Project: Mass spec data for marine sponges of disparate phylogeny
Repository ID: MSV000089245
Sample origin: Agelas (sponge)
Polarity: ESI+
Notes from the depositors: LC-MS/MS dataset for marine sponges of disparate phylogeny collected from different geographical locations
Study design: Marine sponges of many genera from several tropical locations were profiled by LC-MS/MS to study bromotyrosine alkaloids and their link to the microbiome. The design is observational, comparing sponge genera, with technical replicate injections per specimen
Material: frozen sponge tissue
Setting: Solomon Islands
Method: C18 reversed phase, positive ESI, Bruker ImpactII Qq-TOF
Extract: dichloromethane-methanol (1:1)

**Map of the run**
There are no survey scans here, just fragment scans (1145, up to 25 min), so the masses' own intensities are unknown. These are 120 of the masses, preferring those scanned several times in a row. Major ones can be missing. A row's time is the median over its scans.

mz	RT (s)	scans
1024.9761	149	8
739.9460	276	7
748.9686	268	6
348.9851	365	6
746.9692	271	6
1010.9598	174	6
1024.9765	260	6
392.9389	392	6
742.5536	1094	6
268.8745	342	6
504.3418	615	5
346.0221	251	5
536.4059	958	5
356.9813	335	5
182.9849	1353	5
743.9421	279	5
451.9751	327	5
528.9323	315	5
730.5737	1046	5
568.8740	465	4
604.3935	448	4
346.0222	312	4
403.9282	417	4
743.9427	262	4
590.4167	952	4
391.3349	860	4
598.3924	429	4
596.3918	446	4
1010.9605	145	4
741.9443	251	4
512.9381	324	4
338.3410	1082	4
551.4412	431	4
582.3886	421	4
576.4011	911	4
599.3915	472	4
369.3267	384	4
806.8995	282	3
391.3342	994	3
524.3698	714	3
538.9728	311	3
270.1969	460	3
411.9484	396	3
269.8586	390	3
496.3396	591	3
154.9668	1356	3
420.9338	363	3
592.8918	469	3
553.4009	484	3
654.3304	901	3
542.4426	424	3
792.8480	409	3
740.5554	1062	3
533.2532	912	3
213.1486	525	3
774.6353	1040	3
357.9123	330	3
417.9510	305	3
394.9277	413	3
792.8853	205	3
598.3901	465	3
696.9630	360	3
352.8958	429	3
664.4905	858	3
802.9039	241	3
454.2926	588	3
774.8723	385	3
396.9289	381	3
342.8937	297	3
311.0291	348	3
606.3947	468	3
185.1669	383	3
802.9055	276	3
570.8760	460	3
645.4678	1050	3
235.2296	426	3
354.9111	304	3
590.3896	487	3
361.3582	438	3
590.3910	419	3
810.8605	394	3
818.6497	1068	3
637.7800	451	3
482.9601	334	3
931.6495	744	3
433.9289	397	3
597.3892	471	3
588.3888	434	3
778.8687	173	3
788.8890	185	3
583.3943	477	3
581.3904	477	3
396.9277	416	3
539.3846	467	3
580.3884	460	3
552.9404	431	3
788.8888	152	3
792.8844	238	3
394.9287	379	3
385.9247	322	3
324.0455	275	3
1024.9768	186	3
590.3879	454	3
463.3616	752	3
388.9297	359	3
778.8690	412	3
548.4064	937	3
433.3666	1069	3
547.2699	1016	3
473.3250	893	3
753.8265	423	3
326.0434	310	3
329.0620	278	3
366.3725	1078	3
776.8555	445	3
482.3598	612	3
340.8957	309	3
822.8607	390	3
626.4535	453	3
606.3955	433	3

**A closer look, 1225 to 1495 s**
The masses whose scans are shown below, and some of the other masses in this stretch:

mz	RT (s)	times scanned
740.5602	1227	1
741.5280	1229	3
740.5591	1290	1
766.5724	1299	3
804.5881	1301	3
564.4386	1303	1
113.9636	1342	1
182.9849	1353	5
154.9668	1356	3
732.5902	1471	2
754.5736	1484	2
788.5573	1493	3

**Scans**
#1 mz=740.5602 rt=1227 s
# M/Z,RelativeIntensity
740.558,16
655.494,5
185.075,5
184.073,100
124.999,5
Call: Likely the lipid PC O-34:4 (C42H78NO7P, [M+H]+). Estimated probability 0.83.
Fragment ions: 124.999 = C2H6O4P+ | 184.073 = C5H15NO4P+ | 740.558 = precursor

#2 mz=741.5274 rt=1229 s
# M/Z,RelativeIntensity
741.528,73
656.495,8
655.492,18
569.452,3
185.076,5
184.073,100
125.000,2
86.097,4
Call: Tentative formulas, best first: C39H79KN2O6P+, score 0.11. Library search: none.

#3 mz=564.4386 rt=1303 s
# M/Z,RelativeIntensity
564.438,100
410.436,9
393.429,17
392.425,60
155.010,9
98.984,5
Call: Tentative formulas, best first: C30H63NO6P+, score 0.13. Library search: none.

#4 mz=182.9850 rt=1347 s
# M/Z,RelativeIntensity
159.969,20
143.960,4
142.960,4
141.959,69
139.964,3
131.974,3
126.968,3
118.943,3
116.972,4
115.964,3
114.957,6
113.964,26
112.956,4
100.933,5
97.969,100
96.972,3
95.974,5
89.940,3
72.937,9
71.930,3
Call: Likely inorganic or metal-containing ion. Estimated probability 0.80.

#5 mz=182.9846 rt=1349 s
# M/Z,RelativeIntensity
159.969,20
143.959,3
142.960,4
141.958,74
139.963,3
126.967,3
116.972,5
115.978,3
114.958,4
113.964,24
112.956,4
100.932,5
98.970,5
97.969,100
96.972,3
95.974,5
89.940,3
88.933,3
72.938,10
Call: Likely inorganic or metal-containing ion. Estimated probability 0.80.

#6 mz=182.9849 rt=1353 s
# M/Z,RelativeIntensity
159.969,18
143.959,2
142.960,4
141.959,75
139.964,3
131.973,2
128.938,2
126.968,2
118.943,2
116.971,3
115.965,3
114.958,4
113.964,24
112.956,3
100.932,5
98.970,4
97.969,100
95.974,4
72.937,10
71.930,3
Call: Likely inorganic or metal-containing ion. Estimated probability 0.80.

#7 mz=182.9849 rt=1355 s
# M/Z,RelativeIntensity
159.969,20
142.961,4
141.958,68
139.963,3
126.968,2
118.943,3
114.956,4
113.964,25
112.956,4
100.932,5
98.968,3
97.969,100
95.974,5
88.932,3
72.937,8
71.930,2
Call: Likely inorganic or metal-containing ion. Estimated probability 0.80.

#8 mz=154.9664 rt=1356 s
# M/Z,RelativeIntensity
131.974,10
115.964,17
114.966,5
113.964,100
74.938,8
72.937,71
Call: Likely inorganic or metal-containing ion. Estimated probability 0.80.

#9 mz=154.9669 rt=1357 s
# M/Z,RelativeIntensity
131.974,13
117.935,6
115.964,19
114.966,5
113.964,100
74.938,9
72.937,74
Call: Likely inorganic or metal-containing ion. Estimated probability 0.80.

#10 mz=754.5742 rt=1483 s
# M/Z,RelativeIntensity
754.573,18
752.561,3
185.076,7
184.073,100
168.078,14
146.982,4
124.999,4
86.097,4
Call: Tentative composition C43H81NO7P+. Estimated probability 0.66.
Fragment ions: 168.078 = C5H15NO3P+ | 184.073 = C5H15NO4P+ | 754.573 = precursor

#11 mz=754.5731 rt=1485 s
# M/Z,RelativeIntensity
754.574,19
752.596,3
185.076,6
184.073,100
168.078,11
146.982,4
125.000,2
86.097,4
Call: Tentative composition C43H81NO7P+. Estimated probability 0.66.
Fragment ions: 168.078 = C5H15NO3P+ | 184.073 = C5H15NO4P+ | 754.574 = precursor

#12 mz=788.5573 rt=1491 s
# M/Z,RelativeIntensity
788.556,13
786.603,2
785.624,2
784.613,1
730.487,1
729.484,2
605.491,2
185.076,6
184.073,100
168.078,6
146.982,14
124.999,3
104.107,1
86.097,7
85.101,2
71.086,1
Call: Tentative composition C44H80NNaO7P+. A better scan would help confirm this. Estimated probability 0.74.
Fragment ions: 86.097 = C5H12N+ | 146.982 = C2H5NaO4P+ | 788.556 = precursor

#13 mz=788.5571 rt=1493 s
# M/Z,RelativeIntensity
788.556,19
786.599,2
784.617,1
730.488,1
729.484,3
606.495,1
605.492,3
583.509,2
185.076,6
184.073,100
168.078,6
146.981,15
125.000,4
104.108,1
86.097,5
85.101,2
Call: Tentative composition C44H80NNaO7P+. Another ion of the same compound would help confirm this. Estimated probability 0.62.
Fragment ions: 86.097 = C5H12N+ | 146.981 = C2H5NaO4P+ | 788.556 = precursor

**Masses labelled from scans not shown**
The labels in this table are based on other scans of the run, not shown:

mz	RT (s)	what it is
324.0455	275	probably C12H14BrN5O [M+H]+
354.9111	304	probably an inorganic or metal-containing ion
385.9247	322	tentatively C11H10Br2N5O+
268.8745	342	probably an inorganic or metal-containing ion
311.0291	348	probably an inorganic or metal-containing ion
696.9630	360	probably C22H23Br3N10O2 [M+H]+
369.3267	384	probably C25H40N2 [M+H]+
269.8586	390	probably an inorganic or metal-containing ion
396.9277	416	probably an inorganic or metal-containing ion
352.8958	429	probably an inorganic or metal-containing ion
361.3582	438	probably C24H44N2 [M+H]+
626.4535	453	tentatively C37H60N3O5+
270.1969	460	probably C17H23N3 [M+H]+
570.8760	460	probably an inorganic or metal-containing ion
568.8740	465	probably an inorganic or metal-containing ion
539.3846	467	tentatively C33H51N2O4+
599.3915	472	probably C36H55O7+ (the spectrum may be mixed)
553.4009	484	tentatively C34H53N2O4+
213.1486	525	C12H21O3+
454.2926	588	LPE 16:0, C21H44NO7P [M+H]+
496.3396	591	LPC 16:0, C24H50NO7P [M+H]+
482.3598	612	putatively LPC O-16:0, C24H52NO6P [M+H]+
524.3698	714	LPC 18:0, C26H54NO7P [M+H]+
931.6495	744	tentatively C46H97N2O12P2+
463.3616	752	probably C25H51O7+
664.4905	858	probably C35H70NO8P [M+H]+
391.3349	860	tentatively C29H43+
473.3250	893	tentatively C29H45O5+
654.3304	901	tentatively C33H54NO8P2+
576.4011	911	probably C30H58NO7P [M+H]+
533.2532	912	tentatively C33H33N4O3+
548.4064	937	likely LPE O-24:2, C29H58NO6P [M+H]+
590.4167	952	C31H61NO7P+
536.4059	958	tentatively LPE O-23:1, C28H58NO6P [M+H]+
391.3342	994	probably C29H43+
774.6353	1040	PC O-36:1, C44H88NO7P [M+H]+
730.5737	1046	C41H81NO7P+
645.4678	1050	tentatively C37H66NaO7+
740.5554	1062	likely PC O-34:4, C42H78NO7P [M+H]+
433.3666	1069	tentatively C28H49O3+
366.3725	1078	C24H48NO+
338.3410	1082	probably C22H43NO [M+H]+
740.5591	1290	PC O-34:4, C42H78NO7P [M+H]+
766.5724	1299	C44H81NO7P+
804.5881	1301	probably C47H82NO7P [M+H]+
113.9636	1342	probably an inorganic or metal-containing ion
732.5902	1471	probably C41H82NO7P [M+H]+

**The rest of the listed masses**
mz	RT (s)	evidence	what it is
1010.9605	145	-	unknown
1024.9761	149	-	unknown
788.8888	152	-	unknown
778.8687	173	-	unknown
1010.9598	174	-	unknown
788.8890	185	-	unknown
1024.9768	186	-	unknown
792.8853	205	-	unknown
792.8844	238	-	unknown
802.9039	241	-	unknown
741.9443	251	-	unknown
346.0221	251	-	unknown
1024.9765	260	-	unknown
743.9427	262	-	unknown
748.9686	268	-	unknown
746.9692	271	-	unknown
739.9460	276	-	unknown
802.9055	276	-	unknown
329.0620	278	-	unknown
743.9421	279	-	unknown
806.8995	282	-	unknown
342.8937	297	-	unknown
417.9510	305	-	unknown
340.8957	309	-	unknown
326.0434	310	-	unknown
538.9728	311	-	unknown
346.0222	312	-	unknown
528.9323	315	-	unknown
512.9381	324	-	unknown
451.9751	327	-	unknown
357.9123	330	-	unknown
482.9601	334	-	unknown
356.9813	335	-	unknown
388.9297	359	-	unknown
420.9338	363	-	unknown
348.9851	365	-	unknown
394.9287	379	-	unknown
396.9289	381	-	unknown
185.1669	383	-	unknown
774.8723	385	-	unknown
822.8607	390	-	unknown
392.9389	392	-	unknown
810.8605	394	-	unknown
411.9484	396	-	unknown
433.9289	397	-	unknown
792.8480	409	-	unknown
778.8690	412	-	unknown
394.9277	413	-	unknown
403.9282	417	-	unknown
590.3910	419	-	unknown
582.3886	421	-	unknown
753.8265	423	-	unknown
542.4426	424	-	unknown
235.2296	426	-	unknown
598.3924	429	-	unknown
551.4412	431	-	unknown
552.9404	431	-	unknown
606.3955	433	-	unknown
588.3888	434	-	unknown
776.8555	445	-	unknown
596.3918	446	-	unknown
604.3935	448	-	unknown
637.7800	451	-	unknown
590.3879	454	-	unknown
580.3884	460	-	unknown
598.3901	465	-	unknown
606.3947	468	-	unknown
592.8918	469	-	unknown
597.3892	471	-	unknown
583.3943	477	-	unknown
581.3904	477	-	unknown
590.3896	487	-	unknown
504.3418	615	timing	probably [M+Na]+ of the molecule that gives 482.3598 (putatively LPC O-16:0)
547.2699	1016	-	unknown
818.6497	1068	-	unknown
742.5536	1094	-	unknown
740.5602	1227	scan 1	likely PC O-34:4, C42H78NO7P [M+H]+
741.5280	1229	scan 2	unknown
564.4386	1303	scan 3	unknown
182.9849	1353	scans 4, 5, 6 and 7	probably an inorganic or metal-containing ion
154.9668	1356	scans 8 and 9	probably an inorganic or metal-containing ion
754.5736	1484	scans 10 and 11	tentatively C43H81NO7P+
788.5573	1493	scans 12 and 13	tentatively C44H80NNaO7P+

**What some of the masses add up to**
- At 612 s, 2 masses probably come from one molecule, putatively LPC O-16:0 (C24H52NO6P): 482.3598 [M+H]+ and 504.3418 [M+Na]+.